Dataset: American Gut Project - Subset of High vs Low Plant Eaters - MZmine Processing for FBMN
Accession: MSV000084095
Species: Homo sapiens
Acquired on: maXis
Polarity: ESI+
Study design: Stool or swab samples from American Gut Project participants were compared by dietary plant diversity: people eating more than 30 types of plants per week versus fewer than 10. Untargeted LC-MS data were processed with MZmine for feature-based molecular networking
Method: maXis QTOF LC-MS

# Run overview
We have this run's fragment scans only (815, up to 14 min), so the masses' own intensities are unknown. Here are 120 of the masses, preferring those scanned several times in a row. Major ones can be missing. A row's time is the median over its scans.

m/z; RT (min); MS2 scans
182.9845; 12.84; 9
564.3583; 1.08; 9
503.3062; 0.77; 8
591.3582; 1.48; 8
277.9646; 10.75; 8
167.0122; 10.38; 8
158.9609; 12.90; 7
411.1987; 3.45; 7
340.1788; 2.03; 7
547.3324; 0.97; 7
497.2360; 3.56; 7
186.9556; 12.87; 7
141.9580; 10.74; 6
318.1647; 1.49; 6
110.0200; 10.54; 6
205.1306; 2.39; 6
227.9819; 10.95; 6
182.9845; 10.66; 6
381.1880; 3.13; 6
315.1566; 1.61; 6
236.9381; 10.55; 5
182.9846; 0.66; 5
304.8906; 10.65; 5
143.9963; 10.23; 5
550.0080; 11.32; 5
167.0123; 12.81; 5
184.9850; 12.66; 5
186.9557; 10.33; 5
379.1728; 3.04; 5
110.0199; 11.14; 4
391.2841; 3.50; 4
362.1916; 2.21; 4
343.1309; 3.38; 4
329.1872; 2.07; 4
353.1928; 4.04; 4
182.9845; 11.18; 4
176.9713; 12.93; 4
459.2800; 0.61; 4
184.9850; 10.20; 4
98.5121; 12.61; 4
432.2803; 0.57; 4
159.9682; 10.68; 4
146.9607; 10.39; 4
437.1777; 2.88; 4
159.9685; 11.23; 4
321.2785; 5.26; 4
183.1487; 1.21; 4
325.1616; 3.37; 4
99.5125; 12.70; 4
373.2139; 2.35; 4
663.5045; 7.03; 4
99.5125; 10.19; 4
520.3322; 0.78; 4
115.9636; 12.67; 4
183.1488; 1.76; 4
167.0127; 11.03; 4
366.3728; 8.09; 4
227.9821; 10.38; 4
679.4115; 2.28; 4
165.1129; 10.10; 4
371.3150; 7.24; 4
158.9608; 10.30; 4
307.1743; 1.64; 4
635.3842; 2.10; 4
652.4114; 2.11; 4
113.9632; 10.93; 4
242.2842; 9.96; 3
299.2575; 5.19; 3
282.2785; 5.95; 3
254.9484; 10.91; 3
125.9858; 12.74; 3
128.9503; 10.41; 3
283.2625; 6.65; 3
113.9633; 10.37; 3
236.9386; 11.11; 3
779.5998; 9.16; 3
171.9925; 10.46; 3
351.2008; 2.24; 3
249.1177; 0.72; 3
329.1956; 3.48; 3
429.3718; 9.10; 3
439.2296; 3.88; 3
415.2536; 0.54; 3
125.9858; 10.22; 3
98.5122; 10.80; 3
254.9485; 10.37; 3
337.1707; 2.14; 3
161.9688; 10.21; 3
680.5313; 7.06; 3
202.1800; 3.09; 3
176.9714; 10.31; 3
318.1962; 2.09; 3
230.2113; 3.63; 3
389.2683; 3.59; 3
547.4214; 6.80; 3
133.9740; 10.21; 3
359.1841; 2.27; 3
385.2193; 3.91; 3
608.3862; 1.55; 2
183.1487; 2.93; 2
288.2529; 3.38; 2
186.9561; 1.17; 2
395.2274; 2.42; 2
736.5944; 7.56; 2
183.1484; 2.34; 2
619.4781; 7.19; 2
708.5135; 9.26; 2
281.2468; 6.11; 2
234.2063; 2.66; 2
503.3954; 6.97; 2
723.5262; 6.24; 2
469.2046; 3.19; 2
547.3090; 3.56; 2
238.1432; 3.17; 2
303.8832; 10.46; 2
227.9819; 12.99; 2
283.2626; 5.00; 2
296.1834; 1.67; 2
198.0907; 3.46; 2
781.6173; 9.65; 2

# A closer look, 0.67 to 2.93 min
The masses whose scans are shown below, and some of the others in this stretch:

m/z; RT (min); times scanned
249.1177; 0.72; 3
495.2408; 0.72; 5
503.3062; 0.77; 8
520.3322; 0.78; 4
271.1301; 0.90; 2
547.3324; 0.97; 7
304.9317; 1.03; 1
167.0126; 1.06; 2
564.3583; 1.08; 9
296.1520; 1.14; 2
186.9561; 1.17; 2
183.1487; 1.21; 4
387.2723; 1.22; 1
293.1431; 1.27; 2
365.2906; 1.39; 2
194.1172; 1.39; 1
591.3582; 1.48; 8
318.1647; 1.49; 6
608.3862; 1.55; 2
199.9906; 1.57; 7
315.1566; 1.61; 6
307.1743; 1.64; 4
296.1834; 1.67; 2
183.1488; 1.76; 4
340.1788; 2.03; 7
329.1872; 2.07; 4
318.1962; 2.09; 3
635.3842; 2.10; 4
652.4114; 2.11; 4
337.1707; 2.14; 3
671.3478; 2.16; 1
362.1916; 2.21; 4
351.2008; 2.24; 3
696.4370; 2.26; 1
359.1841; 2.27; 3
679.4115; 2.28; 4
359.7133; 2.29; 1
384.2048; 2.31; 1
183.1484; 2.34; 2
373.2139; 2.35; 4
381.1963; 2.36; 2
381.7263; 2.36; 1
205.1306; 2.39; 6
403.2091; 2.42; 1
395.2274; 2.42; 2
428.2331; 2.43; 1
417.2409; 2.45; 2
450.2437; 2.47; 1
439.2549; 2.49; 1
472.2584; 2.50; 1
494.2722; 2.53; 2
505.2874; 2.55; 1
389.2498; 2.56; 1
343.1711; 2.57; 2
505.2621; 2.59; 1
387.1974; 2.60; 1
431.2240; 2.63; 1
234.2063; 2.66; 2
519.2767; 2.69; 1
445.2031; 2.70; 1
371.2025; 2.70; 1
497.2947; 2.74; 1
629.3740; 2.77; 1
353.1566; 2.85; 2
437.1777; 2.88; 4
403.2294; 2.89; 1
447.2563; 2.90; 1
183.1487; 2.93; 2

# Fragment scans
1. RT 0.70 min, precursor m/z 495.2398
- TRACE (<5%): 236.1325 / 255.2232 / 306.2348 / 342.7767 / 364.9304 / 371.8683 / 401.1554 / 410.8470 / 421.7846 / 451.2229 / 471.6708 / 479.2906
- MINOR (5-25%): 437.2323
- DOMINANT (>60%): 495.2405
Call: Best ion formula, uncertain: C20H40NaO12+. A better scan would help confirm this. Estimated probability 0.73.
Peaks:
- 495.2405 C20H40NaO12+ (precursor)
- 437.2323 C18H38NaO10+

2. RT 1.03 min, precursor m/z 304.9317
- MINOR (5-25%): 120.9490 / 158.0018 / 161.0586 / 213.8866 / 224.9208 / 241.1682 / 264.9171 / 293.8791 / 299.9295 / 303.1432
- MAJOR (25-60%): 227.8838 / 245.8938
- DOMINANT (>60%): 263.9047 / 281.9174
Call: Reads as inorganic or metal-containing ion. Estimated probability 0.65.

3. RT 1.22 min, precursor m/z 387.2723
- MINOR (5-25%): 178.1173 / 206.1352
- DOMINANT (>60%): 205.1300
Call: Best ion formula, uncertain: C20H36N4NaO2+. This ion alone may not settle the call. Estimated probability 0.79.
Peaks:
- 205.1300 C10H18N2NaO+

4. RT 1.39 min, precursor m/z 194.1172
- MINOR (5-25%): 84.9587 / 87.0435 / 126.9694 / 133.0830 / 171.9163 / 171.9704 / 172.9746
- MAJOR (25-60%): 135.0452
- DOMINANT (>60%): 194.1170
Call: Best ion formula, uncertain: C11H16NO2+.

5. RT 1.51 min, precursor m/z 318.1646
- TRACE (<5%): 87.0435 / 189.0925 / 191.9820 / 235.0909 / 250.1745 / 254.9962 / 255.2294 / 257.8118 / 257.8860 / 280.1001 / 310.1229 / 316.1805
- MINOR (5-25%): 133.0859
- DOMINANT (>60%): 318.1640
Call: Unknown.

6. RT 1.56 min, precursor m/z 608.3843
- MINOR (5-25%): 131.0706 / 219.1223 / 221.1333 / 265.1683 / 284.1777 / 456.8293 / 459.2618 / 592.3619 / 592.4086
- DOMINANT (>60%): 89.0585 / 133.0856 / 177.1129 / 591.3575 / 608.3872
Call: Likely HO-PEG13-OH, OCCOCCOCCOCCOCCOCCOCCOCCOCCOCCOCCOCCOCCO (C26H54O14, [M+NH4]+). Estimated probability 0.82. Likely class: Organooxygen compounds.
Peaks:
- 608.3872 C26H58NO14+ (precursor)
- 591.3575 C26H55O14+
- 221.1333 C17H17+
- 219.1223 C10H19O5+
- 133.0856 C6H13O3+ (*CCOCCOCCO)
- 131.0706 C6H11O3+
- 89.0585 C4H9O2+ (*CCOCCO)
Candidates for C26H54O14 [M+NH4]+, with the chance of each:
- 0.82 HO-PEG13-OH, OCCOCCOCCOCCOCCOCCOCCOCCOCCOCCOCCOCCOCCO
- 0.18 something else

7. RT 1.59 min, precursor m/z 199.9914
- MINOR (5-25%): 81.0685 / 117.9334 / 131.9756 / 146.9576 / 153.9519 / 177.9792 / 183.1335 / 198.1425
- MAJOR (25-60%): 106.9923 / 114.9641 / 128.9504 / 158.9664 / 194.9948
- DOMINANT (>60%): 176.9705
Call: Reads as inorganic or metal-containing ion. Estimated probability 0.65.

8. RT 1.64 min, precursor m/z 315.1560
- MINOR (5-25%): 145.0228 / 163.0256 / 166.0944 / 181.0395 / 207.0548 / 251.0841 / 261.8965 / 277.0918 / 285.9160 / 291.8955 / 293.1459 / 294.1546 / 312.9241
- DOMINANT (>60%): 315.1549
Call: Not annotated.

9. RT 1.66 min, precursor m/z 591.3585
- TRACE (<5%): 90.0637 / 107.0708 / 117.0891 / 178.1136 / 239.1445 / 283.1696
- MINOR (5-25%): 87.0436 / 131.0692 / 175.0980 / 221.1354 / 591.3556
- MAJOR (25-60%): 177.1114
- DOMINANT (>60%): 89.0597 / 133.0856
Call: Appears at about the same time as scan 6, and together they fit one molecule, C26H54O14, as [M+NH4]+ there and [M+H]+ here. [M+H]+, C26H54O14, O(CCOCCOCCOCCOCCO)CCOCCOCCOCCOCCOCCOCCOCCO, HO-PEG13-OH [level 2].
Peaks:
- 591.3556 C26H55O14+ (precursor)
- 177.1114 C8H17O4+ (*CCOCCOCCOCCO)
- 133.0856 C6H13O3+ (*CCOCCOCCO)
- 131.0692 C6H11O3+
- 89.0597 C4H9O2+ (*CCOCCO)
- 87.0436 C4H7O2+

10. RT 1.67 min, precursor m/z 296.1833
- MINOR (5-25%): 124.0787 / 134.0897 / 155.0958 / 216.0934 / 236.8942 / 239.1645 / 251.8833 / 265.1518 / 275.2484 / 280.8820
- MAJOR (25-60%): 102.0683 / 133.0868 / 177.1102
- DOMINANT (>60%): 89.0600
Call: No confident match or formula.

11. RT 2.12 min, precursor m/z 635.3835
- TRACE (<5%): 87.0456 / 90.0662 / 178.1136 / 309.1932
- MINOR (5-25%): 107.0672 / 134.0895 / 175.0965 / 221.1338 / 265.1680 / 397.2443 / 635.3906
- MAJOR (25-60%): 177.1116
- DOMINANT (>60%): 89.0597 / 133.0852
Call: Likely HO-PEG14-OH, OCCOCCOCCOCCOCCOCCOCCOCCOCCOCCOCCOCCOCCOCCO (C28H58O15, [M+H]+). Estimated probability 0.79. Likely class: Organooxygen compounds.
Peaks:
- 635.3906 C28H59O15+ (precursor)
- 397.2443 C18H37O9+ (*CCOCCOCCOCCOCCOCCOCCOCCOCCO)
- 177.1116 C8H17O4+ (*CCOCCOCCOCCO)
- 175.0965 C8H15O4+
- 133.0852 C6H13O3+ (*CCOCCOCCO)
- 89.0597 C4H9O2+ (*CCOCCO)
Candidates for C28H58O15 [M+H]+, with the chance of each:
- 0.79 HO-PEG14-OH, OCCOCCOCCOCCOCCOCCOCCOCCOCCOCCOCCOCCOCCOCCO
- 0.21 something else

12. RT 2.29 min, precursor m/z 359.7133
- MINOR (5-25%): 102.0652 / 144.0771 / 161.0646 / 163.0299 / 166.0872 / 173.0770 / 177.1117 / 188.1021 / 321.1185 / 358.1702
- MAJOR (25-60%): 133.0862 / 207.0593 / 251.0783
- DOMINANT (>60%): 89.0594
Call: Unknown.

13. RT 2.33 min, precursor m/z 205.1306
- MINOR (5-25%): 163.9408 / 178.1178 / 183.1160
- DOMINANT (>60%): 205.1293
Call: The ion is C10H18N2NaO+. This ion alone may not settle the call.

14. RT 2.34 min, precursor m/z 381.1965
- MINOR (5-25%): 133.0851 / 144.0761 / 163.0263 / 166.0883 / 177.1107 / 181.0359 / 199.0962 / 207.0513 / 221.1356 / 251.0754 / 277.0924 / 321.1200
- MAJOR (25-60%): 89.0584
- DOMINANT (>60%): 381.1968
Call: Unassigned.

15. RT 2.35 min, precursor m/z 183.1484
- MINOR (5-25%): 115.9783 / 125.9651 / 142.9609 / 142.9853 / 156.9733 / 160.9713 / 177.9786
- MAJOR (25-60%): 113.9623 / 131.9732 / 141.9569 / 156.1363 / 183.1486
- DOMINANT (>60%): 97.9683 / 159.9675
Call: Best ion formula, uncertain: C10H19N2O+. A better scan would help confirm this. Much of the strong signal is not assigned to this ion.

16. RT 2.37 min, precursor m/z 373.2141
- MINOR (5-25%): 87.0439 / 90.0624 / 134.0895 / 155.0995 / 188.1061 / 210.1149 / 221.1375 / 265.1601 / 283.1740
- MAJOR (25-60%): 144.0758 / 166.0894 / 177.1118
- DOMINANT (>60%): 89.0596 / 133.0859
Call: Reads as magnesium adduct ion (MgC11H33N4O8+). Estimated probability 0.58.

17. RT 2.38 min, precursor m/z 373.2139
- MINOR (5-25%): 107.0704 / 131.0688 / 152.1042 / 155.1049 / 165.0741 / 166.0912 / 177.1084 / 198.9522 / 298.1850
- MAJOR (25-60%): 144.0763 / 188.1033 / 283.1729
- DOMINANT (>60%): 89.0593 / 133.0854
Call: Reads as magnesium adduct ion (MgC11H33N4O8+). Estimated probability 0.58.

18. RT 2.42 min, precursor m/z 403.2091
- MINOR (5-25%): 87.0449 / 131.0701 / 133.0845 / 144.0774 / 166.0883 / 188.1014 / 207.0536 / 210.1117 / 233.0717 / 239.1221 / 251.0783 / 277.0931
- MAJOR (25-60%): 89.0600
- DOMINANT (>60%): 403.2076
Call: No annotation.

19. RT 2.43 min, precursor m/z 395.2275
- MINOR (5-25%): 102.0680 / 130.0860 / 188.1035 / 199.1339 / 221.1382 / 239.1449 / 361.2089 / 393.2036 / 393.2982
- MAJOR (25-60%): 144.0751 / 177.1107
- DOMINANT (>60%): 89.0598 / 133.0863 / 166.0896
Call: Best ion formula, uncertain: C18H35O9+. A better scan would help confirm this. Estimated probability 0.70.
Peaks:
- 221.1382 C10H21O5+
- 177.1107 C8H17O4+
- 133.0863 C6H13O3+
- 89.0598 C4H9O2+

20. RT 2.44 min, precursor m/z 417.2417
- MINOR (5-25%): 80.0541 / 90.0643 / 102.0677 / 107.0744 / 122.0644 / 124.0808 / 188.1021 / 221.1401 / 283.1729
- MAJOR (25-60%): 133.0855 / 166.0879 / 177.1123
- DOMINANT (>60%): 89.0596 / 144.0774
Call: Not annotated.

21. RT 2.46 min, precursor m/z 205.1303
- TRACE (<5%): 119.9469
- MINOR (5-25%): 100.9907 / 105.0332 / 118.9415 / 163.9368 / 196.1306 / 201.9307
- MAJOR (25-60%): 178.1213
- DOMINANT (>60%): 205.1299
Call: The ion is C10H18N2NaO+. This ion alone may not settle the call.

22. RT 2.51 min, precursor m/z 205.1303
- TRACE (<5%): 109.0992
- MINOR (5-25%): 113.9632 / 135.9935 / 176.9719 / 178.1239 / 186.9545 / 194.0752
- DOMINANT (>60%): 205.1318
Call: Best ion formula, uncertain: C10H18N2NaO+. A better scan would help confirm this.

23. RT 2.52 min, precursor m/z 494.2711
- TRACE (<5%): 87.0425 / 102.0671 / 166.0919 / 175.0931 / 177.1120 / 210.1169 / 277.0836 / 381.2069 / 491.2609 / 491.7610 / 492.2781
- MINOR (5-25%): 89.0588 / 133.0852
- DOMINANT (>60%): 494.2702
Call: No annotation.

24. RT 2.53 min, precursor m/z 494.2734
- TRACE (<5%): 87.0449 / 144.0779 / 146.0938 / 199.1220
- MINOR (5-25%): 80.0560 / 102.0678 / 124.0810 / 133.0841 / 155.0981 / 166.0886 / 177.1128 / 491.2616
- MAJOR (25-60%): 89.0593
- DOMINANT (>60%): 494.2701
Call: Unknown.

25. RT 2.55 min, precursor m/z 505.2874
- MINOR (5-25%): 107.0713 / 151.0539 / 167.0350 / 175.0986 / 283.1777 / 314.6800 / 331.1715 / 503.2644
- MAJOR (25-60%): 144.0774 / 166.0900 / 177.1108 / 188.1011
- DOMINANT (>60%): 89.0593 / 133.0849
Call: Not annotated.

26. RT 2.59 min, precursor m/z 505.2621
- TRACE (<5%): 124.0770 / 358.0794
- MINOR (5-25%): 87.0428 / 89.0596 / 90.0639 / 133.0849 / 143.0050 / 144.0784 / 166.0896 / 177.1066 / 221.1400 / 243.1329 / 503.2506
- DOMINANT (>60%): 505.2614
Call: Unassigned.

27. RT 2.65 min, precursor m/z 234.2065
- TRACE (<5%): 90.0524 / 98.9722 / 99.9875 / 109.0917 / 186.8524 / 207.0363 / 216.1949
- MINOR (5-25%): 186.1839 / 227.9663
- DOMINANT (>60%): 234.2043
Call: Best ion formula, uncertain: C12H28NO3+.

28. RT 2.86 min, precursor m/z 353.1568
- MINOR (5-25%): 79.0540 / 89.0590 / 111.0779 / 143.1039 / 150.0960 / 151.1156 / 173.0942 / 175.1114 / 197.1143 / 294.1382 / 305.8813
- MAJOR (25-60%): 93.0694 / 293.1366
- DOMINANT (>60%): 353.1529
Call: Mass differences fit C2H4O2 to 293.1366, C6H12O6 to 173.0942.

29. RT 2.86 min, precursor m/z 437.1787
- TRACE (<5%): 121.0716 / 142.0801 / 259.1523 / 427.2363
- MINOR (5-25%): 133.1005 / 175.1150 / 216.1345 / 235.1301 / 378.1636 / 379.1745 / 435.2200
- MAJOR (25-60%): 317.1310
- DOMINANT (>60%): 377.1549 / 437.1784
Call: Best ion formula, uncertain: C20H30NaO9+. Estimated probability 0.82.
Peaks:
- 437.1784 C20H30NaO9+ (precursor)
- 379.1745 C20H27O7+
- 378.1636 C18H27NaO7+•
- 377.1549 C18H26NaO7+
- 235.1301 C12H20NaO3+
- 133.1005 C10H13+

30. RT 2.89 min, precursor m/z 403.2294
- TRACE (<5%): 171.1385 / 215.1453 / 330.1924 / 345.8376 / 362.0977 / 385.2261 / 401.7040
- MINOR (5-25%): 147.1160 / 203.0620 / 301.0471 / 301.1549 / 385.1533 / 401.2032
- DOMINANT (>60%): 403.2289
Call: Best ion formula, uncertain: C24H35O3S+.

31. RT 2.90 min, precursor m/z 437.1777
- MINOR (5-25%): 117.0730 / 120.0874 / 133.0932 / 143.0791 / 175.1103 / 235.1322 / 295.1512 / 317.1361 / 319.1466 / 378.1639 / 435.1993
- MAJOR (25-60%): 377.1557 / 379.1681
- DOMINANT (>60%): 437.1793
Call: Best ion formula, uncertain: C20H30NaO9+. Estimated probability 0.86.
Peaks:
- 437.1793 C20H30NaO9+ (precursor)
- 378.1639 C18H27NaO7+•
- 377.1557 C18H26NaO7+
- 295.1512 C14H24NaO5+
- 235.1322 C14H19O3+

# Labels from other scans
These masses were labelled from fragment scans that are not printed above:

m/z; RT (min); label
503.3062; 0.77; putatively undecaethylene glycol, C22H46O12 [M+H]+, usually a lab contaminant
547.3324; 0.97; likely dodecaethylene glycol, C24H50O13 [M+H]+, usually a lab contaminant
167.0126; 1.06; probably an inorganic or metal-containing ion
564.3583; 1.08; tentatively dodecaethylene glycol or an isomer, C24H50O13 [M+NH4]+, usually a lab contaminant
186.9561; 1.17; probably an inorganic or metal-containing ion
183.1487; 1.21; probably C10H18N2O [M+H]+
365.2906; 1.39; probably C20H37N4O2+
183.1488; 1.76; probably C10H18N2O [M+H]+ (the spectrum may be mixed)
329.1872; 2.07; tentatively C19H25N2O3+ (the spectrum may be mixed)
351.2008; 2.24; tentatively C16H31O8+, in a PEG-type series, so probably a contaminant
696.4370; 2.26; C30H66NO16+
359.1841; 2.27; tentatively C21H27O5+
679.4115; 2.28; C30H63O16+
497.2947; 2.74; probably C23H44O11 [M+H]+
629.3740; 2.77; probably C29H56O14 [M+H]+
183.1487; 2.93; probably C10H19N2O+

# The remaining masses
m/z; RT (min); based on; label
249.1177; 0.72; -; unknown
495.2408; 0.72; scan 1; tentatively C20H40NaO12+
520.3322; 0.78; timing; probably [M+NH4]+ of the molecule that gives 503.3062 (putatively undecaethylene glycol), usually a lab contaminant
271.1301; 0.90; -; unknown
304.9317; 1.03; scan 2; probably an inorganic or metal-containing ion
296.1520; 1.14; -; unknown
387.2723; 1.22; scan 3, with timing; probably [2M+Na]+ of the molecule that gives 183.1487 (C10H18N2O)
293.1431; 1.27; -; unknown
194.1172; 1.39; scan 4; tentatively C11H16NO2+
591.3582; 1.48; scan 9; putatively HO-PEG13-OH, C26H54O14 [M+H]+, usually a lab contaminant
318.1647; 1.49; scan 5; unknown
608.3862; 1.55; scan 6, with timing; probably [M+NH4]+ of the molecule that gives 591.3582 (putatively HO-PEG13-OH), usually a lab contaminant
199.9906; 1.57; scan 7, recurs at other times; probably an inorganic or metal-containing ion (perhaps background, or a peak's tail)
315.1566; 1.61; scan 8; unknown
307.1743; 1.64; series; probably an ethoxylated polymer, in a series with steps of C2H4O
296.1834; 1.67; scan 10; unknown
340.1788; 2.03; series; probably an ethoxylated polymer, in a series with steps of C2H4O
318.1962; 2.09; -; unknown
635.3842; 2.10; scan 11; likely HO-PEG14-OH, C28H58O15 [M+H]+, usually a lab contaminant
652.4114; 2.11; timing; probably [M+NH4]+ of the molecule that gives 635.3842 (likely HO-PEG14-OH), usually a lab contaminant
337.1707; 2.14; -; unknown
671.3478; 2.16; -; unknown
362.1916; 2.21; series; probably an ethoxylated polymer, in a series with steps of C2H4O
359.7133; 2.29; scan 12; unknown
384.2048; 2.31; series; probably an ethoxylated polymer, in a series with steps of C2H4O
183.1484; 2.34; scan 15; tentatively C10H19N2O+ (the spectrum may be mixed)
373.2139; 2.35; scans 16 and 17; probably a magnesium adduct ion, in a PEG-type series, so probably a contaminant
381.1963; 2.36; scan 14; unknown
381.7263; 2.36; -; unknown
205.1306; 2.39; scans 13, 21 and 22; probably C10H18N2NaO+
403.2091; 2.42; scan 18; unknown
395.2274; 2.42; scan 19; tentatively C18H35O9+, in a PEG-type series, so probably a contaminant
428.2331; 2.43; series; probably an ethoxylated polymer, in a series with steps of C2H4O
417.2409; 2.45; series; probably an ethoxylated polymer, in a series with steps of C2H4O
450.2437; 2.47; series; probably an ethoxylated polymer, in a series with steps of C2H4O
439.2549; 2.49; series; probably an ethoxylated polymer, in a series with steps of C2H4O
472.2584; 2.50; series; probably an ethoxylated polymer, in a series with steps of C2H4O
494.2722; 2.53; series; probably an ethoxylated polymer, in a series with steps of C2H4O
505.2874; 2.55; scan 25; unknown
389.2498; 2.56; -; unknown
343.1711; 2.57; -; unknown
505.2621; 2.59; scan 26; unknown
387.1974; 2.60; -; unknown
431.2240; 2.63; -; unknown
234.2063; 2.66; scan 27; tentatively C12H28NO3+
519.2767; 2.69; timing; probably [M+Na]+ of the molecule that gives 497.2947 (C23H44O11)
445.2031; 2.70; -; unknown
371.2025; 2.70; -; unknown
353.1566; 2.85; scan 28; unknown
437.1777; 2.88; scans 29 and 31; tentatively C20H30NaO9+
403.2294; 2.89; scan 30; tentatively C24H35O3S+
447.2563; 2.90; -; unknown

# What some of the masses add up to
- At 0.77 min, 2 masses probably come from one molecule, putatively undecaethylene glycol (C22H46O12), usually a lab contaminant: 503.3062 [M+H]+ and 520.3322 [M+NH4]+.
- At 1.21 min, 2 masses probably come from one molecule, C10H18N2O: 183.1487 [M+H]+ and 387.2723 [2M+Na]+.
- At 1.48 min, 2 masses probably come from one molecule, putatively HO-PEG13-OH (C26H54O14), usually a lab contaminant: 591.3582 [M+H]+ and 608.3862 [M+NH4]+.
- At 2.10 min, 2 masses probably come from one molecule, likely HO-PEG14-OH (C28H58O15), usually a lab contaminant: 635.3842 [M+H]+ and 652.4114 [M+NH4]+.
- At 2.74 min, 2 masses probably come from one molecule, C23H44O11: 497.2947 [M+H]+ and 519.2767 [M+Na]+.